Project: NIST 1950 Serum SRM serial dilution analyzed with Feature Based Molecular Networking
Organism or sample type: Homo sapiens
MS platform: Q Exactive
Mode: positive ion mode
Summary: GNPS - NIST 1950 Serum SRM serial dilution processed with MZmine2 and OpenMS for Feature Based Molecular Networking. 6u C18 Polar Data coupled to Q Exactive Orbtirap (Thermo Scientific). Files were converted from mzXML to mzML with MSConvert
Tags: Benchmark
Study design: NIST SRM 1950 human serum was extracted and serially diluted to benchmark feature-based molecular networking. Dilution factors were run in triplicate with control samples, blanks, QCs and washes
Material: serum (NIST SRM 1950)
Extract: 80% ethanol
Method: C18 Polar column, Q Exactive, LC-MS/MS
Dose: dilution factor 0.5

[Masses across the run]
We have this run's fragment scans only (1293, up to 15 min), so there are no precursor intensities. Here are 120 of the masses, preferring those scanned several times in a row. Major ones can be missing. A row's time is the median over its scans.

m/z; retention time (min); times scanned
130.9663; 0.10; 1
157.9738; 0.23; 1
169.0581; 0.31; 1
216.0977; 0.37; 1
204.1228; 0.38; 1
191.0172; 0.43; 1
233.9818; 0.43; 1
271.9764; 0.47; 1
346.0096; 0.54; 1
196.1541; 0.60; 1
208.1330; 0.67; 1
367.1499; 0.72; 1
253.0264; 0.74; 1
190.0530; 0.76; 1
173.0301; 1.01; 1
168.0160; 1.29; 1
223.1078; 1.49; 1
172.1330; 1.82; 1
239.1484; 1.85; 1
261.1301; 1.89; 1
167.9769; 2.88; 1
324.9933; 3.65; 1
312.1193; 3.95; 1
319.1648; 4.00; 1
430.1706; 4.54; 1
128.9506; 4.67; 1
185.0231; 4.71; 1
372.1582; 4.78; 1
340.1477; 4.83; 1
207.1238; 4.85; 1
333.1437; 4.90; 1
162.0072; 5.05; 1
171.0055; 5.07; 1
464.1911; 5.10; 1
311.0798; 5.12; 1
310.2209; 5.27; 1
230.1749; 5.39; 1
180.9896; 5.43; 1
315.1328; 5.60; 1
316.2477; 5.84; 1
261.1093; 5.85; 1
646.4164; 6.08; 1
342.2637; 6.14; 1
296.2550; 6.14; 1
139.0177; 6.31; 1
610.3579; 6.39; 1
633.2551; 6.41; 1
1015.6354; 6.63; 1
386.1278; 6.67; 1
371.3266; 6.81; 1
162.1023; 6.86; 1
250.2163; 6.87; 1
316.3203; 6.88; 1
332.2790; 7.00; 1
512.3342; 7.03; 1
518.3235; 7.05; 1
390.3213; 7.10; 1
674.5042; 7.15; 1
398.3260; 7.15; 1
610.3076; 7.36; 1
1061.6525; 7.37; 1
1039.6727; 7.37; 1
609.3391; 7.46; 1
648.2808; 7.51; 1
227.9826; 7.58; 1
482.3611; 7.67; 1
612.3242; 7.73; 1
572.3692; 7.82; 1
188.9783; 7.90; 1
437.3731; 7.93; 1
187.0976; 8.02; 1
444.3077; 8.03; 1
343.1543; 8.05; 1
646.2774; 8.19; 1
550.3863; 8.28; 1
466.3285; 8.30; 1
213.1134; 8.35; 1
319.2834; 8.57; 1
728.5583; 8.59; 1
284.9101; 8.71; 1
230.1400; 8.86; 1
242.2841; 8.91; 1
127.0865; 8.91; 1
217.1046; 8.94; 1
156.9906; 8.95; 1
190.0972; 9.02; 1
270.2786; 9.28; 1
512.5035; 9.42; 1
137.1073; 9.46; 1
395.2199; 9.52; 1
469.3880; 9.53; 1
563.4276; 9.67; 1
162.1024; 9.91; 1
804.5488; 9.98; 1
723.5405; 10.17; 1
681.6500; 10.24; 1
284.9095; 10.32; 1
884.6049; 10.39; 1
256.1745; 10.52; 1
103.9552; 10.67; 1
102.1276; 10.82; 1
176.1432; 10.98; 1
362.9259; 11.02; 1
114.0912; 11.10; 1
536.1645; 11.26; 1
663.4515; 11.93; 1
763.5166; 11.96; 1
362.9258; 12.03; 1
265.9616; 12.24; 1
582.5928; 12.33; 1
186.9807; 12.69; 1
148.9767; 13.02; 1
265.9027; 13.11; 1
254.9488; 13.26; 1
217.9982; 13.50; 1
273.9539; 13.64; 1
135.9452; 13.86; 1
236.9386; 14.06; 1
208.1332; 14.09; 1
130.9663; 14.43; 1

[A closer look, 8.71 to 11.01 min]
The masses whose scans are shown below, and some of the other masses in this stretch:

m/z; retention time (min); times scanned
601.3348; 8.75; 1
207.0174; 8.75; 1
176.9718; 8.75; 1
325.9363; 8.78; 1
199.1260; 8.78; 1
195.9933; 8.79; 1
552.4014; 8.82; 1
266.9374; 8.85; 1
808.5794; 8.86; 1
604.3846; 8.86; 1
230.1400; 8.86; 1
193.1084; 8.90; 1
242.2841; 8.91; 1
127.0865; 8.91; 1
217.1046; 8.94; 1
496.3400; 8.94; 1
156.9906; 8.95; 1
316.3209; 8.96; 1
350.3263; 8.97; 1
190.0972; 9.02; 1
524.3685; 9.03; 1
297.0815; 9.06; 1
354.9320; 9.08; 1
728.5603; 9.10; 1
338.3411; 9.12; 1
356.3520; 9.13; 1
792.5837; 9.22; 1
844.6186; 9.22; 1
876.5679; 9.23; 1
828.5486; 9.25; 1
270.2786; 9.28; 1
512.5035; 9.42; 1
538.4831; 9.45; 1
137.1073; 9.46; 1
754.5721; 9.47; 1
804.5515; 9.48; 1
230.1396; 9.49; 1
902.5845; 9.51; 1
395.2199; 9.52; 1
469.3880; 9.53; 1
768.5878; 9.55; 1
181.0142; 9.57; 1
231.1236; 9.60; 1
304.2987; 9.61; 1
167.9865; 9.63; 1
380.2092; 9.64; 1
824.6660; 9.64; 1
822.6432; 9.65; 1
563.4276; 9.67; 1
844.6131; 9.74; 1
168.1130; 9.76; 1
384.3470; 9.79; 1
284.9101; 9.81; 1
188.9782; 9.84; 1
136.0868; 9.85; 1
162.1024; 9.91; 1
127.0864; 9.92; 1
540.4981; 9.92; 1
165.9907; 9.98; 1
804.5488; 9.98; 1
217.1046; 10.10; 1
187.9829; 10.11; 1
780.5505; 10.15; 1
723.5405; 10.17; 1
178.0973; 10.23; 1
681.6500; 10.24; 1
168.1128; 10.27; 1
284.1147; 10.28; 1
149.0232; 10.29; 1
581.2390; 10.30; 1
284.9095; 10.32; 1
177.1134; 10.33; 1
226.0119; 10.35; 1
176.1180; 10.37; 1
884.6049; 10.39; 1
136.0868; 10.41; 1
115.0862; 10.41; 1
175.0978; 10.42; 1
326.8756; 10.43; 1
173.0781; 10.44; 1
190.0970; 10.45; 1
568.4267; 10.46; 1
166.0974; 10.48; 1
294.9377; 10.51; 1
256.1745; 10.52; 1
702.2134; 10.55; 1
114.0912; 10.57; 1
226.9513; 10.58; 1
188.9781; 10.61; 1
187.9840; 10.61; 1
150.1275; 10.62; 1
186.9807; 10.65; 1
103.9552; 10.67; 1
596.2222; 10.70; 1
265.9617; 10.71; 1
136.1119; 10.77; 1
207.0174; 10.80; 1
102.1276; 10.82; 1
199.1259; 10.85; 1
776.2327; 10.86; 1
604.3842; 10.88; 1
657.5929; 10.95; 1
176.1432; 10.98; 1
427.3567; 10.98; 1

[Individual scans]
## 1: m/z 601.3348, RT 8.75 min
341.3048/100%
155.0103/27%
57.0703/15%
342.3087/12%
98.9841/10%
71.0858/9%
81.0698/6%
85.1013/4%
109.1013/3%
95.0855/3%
Probably LPI 18:0, C27H53O12P, as [M+H]+. Estimated probability 0.72.
Peak formulas, by exact mass: m/z 341.3048 C21H41O3+ | m/z 155.0103 C3H8O5P+ | m/z 98.9841 H4O4P+ | m/z 85.1013 C6H13+ | m/z 81.0698 C6H9+ | m/z 71.0858 C5H11+ | m/z 57.0703 C4H9+

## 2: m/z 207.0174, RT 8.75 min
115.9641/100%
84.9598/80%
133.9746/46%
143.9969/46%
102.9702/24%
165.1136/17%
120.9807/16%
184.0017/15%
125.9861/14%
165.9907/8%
Likely inorganic or metal-containing ion. A better scan would help confirm this. Estimated probability 0.78.

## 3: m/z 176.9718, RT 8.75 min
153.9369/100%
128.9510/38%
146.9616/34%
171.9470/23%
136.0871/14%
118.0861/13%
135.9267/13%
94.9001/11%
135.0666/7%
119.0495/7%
Likely inorganic or metal-containing ion. Estimated probability 0.80.

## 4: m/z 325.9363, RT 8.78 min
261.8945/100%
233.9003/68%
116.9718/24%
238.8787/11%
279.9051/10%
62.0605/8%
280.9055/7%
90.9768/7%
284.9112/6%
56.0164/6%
Likely inorganic or metal-containing ion. Estimated probability 0.80.

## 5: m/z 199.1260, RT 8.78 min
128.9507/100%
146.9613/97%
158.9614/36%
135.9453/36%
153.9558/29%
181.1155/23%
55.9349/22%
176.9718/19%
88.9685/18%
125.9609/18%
Mass differences fit H2O to 181.1155.

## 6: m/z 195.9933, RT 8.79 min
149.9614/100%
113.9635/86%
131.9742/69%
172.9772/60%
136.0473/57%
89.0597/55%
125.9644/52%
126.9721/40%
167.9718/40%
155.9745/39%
Likely inorganic or metal-containing ion. Estimated probability 0.80.

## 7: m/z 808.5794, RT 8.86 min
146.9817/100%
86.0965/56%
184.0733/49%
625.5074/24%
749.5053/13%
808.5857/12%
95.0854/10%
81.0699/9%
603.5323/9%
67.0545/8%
Likely formula C44H84NO8P ([M+Na]+, ion C44H84NNaO8P+). Estimated probability 0.70. Likely class: Glycerophospholipids.
Peak formulas, by exact mass: m/z 808.5857 C44H84NNaO8P+ precursor | m/z 146.9817 C2H5NaO4P+ | m/z 95.0854 C7H11+ | m/z 86.0965 C5H12N+ | m/z 81.0699 C6H9+ | m/z 67.0545 C5H7+

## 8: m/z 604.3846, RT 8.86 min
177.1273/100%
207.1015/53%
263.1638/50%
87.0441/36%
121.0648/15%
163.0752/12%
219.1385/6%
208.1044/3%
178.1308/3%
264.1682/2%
[M+NH4]+ of C34H50O8, probably Cc1cc(CCC(=O)OCCOCCOCCOC(=O)CCc2cc(C)c(O)c(C(C)(C)C)c2)cc(C(C)(C)C)c1O. Estimated probability 0.85.
Possible structures for C34H50O8 [M+NH4]+ (probability): Cc1cc(CCC(=O)OCCOCCOCCOC(=O)CCc2cc(C)c(O)c(C(C)(C)C)c2)cc(C(C)(C)C)c1O: 0.85 | not listed: 0.15
Peak formulas, by exact mass: m/z 263.1638 C16H23O3+ | m/z 219.1385 C14H19O2+ | m/z 207.1015 C12H15O3+ | m/z 177.1273 C12H17O+ | m/z 163.0752 C10H11O2+ | m/z 121.0648 C8H9O+ | m/z 87.0441 C4H7O2+

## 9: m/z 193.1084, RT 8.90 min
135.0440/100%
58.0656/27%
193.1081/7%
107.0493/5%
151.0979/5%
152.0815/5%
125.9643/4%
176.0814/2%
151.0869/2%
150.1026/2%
Ion formula probably C9H13N4O+. This spectrum alone may not be enough to confirm it.

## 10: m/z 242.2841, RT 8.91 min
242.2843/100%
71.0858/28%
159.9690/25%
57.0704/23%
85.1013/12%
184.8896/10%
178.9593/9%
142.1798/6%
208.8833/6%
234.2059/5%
Composition C16H36N+; not identified further.

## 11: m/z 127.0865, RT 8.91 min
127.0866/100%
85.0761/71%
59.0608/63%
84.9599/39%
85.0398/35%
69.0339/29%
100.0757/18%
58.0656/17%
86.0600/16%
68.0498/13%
[M+H]+ of C6H10N2O; best candidate, uncertain: 2,4-dimethyl-4,5-dihydro-1H-pyrimidin-6-one, CC1=NC(C)CC(=O)N1. Estimated probability 0.62.
Possible structures for C6H10N2O [M+H]+ (probability): 2,4-dimethyl-4,5-dihydro-1H-pyrimidin-6-one, CC1=NC(C)CC(=O)N1: 0.62 | 2-methyl-1,4,5,6-tetrahydro-1,3-diazepin-7-one, CC1=NCCCC(=O)N1: 0.04 | not listed: 0.34
Peak formulas, by exact mass: m/z 127.0866 C6H11N2O+ precursor | m/z 100.0757 C5H10NO+ loss of HCN | m/z 86.0600 C4H8NO+ loss of C2H3N | m/z 85.0761 C4H9N2+ loss of C2H2O | m/z 85.0398 C3H5N2O+ loss of C3H6 | m/z 69.0339 C4H5O+ loss of C2H6N2 | m/z 68.0498 C4H6N+ loss of C2H5NO | m/z 59.0608 C2H7N2+ loss of C4H4O | m/z 58.0656 C3H8N+ loss of C3H3NO

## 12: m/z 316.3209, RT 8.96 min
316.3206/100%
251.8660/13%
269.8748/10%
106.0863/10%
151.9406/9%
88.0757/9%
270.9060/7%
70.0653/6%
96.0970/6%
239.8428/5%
Ion formula probably C19H42NO2+.

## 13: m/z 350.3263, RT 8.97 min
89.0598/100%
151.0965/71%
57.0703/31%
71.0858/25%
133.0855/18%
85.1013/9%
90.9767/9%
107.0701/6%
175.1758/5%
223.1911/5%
Tentatively 2-[2-(2-tridecoxyethoxy)ethoxy]ethanol, CCCCCCCCCCCCCOCCOCCOCCO or a related isomer (C19H40O4, [M+NH4]+). Estimated probability 0.58. Likely class: Organooxygen compounds.
Peak formulas, by exact mass: m/z 151.0965 C6H15O4+ loss of C13H29N | m/z 107.0701 C4H11O3+ | m/z 85.1013 C6H13+ | m/z 71.0858 C5H11+ | m/z 57.0703 C4H9+

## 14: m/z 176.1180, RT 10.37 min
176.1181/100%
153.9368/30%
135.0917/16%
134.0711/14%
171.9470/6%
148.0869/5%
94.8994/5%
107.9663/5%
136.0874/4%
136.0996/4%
Ion formula probably C10H14N3+.

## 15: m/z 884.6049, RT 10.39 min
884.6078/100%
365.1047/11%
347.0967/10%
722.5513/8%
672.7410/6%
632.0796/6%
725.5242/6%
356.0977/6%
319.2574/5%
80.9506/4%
Likely formula C46H87NO13 ([M+Na]+, ion C46H87NNaO13+). Estimated probability 0.79. Likely class: Sphingolipids.
Peak formulas, by exact mass: m/z 884.6078 C46H87NNaO13+ precursor | m/z 722.5513 C40H77NNaO8+ loss of C6H10O5 | m/z 365.1047 C12H22NaO11+ | m/z 356.0977 C15H18NO9+ | m/z 347.0967 C14H19O10+

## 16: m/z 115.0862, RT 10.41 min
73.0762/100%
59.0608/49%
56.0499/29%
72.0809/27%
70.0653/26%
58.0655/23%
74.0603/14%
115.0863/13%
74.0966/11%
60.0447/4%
Likely formula C5H10N2O ([M+H]+, ion C5H11N2O+). Estimated probability 0.88.
Possible structures for C5H10N2O [M+H]+ (probability): N-(1-aminopropylidene)acetamide, CCC(N)=NC(C)=O: 0.06 | N-ethanimidoyl-N-methylacetamide, CC(=N)N(C)C(C)=O: 0.05 | not listed: 0.89
Peak formulas, by exact mass: m/z 115.0863 C5H11N2O+ precursor | m/z 74.0603 C3H8NO+ loss of C2H3N | m/z 73.0762 C3H9N2+ loss of C2H2O | m/z 72.0809 C4H10N+ loss of HNCO | m/z 70.0653 C4H8N+ loss of CH3NO | m/z 59.0608 C2H7N2+ loss of C3H4O | m/z 58.0655 C3H8N+ loss of C2H3NO | m/z 56.0499 C3H6N+ loss of C2H5NO

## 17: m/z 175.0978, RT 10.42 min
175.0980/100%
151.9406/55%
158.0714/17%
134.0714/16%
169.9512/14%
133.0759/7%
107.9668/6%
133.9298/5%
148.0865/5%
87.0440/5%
Composition C9H11N4+; not identified further. A better scan would help confirm this.

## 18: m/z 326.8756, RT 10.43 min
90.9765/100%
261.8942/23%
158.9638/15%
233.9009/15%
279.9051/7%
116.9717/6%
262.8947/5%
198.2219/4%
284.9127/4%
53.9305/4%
Likely inorganic or metal-containing ion. Estimated probability 0.80.

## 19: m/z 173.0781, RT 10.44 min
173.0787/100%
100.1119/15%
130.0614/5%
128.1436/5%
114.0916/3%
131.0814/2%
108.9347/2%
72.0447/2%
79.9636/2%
Unassigned.

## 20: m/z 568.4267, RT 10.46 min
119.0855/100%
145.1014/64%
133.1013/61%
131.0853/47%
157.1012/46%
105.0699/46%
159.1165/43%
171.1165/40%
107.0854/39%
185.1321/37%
Ranked ion formulas (unconfirmed): C36H59NO2P+, score 0.16.

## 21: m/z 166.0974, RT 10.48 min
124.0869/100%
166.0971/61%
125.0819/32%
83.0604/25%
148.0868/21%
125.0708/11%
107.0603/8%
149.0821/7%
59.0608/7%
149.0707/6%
Likely formula C8H11N3O ([M+H]+, ion C8H12N3O+). Estimated probability 0.88.
Possible structures for C8H11N3O [M+H]+ (probability): N-(2,5-dimethylpyrimidin-4-yl)acetamide, CC(=O)Nc1nc(C)ncc1C (in silico): 0.09 | CC(=O)Nc1cnc(C)nc1C (in silico): 0.04 | CC(=O)Nc1nc(C)cnc1C (in silico): 0.04 | not listed: 0.83
Peak formulas, by exact mass: m/z 166.0971 C8H12N3O+ precursor | m/z 149.0707 C8H9N2O+ loss of NH3 | m/z 148.0868 C8H10N3+ loss of H2O | m/z 125.0708 C6H9N2O+ loss of C2H3N | m/z 124.0869 C6H10N3+ loss of C2H2O | m/z 107.0603 C6H7N2+ loss of C2H5NO | m/z 83.0604 C4H7N2+ loss of C4H5NO | m/z 59.0608 C2H7N2+ loss of C6H5NO

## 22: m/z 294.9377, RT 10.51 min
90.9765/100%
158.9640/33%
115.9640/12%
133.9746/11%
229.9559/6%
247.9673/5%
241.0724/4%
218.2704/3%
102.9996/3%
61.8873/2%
Likely salt cluster ion. Estimated probability 0.80.

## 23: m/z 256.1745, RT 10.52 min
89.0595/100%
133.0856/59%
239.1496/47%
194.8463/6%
[M+NH4]+ of C10H22O6; probably pentaethylene glycol, OCCOCCOCCOCCOCCO or a near isomer. Estimated probability 0.74. Likely class: Organooxygen compounds.
Possible structures for C10H22O6 [M+NH4]+ (probability): pentaethylene glycol, OCCOCCOCCOCCOCCO: 0.45 | not listed: 0.55
Peak formulas, by exact mass: m/z 239.1496 C10H23O6+ loss of NH3 | m/z 133.0856 C6H13O3+ | m/z 89.0595 C4H9O2+

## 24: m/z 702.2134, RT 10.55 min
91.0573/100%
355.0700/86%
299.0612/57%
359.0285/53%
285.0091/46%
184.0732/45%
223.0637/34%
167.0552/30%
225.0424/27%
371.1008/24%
Likely siloxane background ion. Estimated probability 0.95.

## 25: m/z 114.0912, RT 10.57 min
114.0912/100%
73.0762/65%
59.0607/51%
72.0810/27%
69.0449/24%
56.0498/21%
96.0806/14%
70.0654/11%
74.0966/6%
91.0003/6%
Likely formula C6H11NO ([M+H]+, ion C6H12NO+).

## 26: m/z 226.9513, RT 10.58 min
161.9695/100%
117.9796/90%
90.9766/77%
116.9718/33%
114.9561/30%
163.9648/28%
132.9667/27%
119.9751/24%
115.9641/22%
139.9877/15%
Likely salt cluster ion. Estimated probability 0.80.

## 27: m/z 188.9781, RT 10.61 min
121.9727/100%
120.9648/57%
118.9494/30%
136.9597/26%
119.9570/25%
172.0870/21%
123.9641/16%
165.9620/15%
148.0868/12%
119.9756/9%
Likely inorganic or metal-containing ion. Estimated probability 0.80.

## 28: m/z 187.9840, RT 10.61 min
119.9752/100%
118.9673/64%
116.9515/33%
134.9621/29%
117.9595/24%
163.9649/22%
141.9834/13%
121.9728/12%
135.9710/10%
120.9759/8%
Likely inorganic or metal-containing ion. Estimated probability 0.80.

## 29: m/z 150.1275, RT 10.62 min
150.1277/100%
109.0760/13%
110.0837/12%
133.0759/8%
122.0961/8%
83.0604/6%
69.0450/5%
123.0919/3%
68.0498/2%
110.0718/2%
Composition C10H16N+; not identified further.

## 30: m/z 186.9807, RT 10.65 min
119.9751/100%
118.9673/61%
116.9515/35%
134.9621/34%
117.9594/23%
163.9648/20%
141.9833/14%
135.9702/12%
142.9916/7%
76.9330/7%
Likely inorganic or metal-containing ion. Estimated probability 0.80.

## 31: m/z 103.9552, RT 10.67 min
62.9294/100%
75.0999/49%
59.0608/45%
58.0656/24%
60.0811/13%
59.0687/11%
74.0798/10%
No confident match or formula.

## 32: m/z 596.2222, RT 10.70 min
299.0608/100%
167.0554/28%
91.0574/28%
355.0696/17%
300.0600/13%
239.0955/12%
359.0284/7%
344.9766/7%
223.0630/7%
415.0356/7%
Likely siloxane background ion. Estimated probability 0.95.

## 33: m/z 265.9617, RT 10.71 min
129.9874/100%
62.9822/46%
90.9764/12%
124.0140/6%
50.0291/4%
Likely inorganic or metal-containing ion. Estimated probability 0.80.

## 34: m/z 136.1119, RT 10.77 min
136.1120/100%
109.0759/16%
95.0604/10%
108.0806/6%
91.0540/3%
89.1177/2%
Composition C9H14N+; not identified further.

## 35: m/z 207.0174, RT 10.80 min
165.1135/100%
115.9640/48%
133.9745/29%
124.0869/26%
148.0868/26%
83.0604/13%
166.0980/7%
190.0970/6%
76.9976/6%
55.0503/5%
No confident match or formula.

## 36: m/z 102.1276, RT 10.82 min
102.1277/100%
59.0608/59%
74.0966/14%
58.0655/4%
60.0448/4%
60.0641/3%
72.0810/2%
Likely formula C6H15N ([M+H]+, ion C6H16N+).

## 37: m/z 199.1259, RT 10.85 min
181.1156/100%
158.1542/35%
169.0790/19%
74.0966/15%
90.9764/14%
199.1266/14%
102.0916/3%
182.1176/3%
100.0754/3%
Mass differences fit H2O to 181.1156.

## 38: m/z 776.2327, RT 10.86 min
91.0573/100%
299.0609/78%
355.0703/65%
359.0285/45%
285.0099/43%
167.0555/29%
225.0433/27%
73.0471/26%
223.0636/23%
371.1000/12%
Likely siloxane background ion. Estimated probability 0.95.

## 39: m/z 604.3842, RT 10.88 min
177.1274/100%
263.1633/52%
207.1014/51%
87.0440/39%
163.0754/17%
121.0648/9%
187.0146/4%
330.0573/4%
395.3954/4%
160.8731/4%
[M+NH4]+ of C34H50O8, probably Cc1cc(CCC(=O)OCCOCCOCCOC(=O)CCc2cc(C)c(O)c(C(C)(C)C)c2)cc(C(C)(C)C)c1O. Estimated probability 0.84. Likely class: Benzene and substituted derivatives.
Possible structures for C34H50O8 [M+NH4]+ (probability): Cc1cc(CCC(=O)OCCOCCOCCOC(=O)CCc2cc(C)c(O)c(C(C)(C)C)c2)cc(C(C)(C)C)c1O: 0.84 | not listed: 0.16
Peak formulas, by exact mass: m/z 263.1633 C16H23O3+ | m/z 207.1014 C12H15O3+ | m/z 177.1274 C12H17O+ | m/z 163.0754 C10H11O2+ | m/z 121.0648 C8H9O+ | m/z 87.0440 C4H7O2+

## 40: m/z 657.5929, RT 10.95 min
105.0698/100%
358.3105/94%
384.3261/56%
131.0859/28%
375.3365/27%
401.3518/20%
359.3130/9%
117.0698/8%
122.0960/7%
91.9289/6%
Ion formula probably C42H77N2O3+. Estimated probability 0.65.
Peak formulas, by exact mass: m/z 401.3518 C26H45N2O+ | m/z 384.3261 C26H42NO+ | m/z 375.3365 C24H43N2O+ | m/z 358.3105 C24H40NO+ | m/z 131.0859 C10H11+ | m/z 122.0960 C8H12N+ | m/z 117.0698 C9H9+ | m/z 105.0698 C8H9+

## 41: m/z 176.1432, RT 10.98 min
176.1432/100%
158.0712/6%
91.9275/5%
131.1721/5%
Ion formula probably C12H18N+.

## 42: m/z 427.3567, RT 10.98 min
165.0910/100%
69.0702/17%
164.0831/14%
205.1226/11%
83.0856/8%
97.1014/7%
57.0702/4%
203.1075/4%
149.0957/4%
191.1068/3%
Likely formula C29H46O2 ([M+H]+, ion C29H47O2+). Estimated probability 0.83.
Possible structures for C29H46O2 [M+H]+ (probability): CC(C)=CCCC(C)=CCCC(C)CCCC1(C)CCc2c(C)c(O)c(C)c(C)c2O1: 0.49 | not listed: 0.51
Peak formulas, by exact mass: m/z 205.1226 C13H17O2+ | m/z 165.0910 C10H13O2+ | m/z 164.0831 C10H12O2+• | m/z 97.1014 C7H13+ | m/z 83.0856 C6H11+ | m/z 69.0702 C5H9+

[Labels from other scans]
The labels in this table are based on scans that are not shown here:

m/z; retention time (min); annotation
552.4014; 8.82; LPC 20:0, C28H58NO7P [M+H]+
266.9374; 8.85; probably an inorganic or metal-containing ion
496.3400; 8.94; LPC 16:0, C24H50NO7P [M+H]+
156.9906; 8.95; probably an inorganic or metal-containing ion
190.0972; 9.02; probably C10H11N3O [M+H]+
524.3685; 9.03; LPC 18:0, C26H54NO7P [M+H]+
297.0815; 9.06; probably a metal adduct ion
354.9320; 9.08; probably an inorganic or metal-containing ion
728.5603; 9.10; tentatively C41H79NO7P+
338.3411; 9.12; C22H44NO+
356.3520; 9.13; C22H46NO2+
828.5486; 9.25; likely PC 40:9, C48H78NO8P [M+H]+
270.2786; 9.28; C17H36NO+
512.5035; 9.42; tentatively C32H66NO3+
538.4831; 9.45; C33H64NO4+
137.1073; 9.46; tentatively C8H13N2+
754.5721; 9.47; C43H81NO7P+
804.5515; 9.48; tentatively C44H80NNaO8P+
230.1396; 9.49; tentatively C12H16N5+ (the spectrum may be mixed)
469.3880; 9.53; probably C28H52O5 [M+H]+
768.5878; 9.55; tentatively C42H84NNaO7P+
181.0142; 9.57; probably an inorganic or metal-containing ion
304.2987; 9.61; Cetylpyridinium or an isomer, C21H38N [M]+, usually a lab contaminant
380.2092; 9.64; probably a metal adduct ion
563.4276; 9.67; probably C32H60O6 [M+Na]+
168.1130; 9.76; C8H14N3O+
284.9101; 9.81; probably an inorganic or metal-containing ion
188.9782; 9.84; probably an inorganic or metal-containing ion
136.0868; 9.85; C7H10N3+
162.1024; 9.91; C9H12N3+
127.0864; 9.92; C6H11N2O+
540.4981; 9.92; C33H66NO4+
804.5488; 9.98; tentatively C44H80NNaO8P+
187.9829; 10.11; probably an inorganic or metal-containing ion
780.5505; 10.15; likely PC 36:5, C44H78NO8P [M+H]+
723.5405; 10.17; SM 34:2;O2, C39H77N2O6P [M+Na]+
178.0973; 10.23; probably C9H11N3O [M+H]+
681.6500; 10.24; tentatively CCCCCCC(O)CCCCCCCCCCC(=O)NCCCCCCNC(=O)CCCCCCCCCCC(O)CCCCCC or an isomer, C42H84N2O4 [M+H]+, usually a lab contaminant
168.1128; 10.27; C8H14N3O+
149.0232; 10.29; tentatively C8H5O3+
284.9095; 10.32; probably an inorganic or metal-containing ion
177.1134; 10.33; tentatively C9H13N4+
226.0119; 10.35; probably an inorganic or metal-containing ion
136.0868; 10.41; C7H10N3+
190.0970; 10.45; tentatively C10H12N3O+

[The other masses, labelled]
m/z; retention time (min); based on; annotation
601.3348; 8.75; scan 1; likely LPI 18:0, C27H53O12P [M+H]+
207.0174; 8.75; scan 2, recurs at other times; probably an inorganic or metal-containing ion (perhaps background, or a peak's tail)
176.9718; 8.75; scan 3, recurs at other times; probably an inorganic or metal-containing ion (perhaps background, or a peak's tail)
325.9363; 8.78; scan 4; probably an inorganic or metal-containing ion
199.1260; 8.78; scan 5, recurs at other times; no label (perhaps background, or a peak's tail)
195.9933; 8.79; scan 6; probably an inorganic or metal-containing ion
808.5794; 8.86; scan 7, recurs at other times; probably C44H84NO8P [M+Na]+ (perhaps background, or a peak's tail)
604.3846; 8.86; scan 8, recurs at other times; likely Cc1cc(CCC(=O)OCCOCCOCCOC(=O)CCc2cc(C)c(O)c(C(C)(C)C)c2)cc(C(C)(C)C)c1O, C34H50O8 [M+NH4]+, usually a lab contaminant (perhaps background, or a peak's tail)
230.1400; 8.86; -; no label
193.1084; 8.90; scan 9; tentatively C9H13N4O+
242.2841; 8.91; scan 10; probably C16H36N+
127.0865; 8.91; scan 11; tentatively 2,4-dimethyl-4,5-dihydro-1H-pyrimidin-6-one, C6H10N2O [M+H]+
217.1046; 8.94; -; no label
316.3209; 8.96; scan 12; tentatively C19H42NO2+
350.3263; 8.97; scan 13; tentatively 2-[2-(2-tridecoxyethoxy)ethoxy]ethanol or an isomer, C19H40O4 [M+NH4]+, usually a lab contaminant
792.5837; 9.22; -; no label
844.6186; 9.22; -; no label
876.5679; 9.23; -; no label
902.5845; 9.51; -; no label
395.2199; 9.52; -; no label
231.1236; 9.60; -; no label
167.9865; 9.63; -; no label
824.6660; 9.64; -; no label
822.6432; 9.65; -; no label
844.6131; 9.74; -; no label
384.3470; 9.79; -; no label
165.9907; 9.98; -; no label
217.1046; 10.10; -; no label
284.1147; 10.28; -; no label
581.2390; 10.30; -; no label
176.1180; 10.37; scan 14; tentatively C10H14N3+
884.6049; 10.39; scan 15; probably C46H87NO13 [M+Na]+
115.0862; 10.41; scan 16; probably C5H10N2O [M+H]+
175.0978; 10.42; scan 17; probably C9H11N4+
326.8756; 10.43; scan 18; probably an inorganic or metal-containing ion
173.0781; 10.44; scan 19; no label
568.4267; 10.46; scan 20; no label
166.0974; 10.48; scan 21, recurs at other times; probably C8H11N3O [M+H]+ (perhaps background, or a peak's tail)
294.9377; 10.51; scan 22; probably a salt cluster ion
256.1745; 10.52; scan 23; likely pentaethylene glycol or an isomer, C10H22O6 [M+NH4]+, usually a lab contaminant
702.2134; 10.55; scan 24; probably a siloxane background ion
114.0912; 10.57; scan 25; probably C6H11NO [M+H]+
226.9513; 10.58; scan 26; probably a salt cluster ion
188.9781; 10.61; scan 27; probably an inorganic or metal-containing ion
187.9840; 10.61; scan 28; probably an inorganic or metal-containing ion
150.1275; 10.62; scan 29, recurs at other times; probably C10H16N+ (perhaps background, or a peak's tail)
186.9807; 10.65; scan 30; probably an inorganic or metal-containing ion
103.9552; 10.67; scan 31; no label
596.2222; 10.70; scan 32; probably a siloxane background ion
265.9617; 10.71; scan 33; probably an inorganic or metal-containing ion
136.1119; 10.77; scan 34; probably C9H14N+
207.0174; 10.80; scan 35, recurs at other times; no label (perhaps background, or a peak's tail)
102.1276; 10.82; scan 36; probably C6H15N [M+H]+
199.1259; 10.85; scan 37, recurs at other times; no label (perhaps background, or a peak's tail)
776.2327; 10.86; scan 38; probably a siloxane background ion
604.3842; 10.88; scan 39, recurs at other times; likely Cc1cc(CCC(=O)OCCOCCOCCOC(=O)CCc2cc(C)c(O)c(C(C)(C)C)c2)cc(C(C)(C)C)c1O, C34H50O8 [M+NH4]+, usually a lab contaminant (perhaps background, or a peak's tail)
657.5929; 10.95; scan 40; tentatively C42H77N2O3+
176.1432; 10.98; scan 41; tentatively C12H18N+
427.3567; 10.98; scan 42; probably C29H46O2 [M+H]+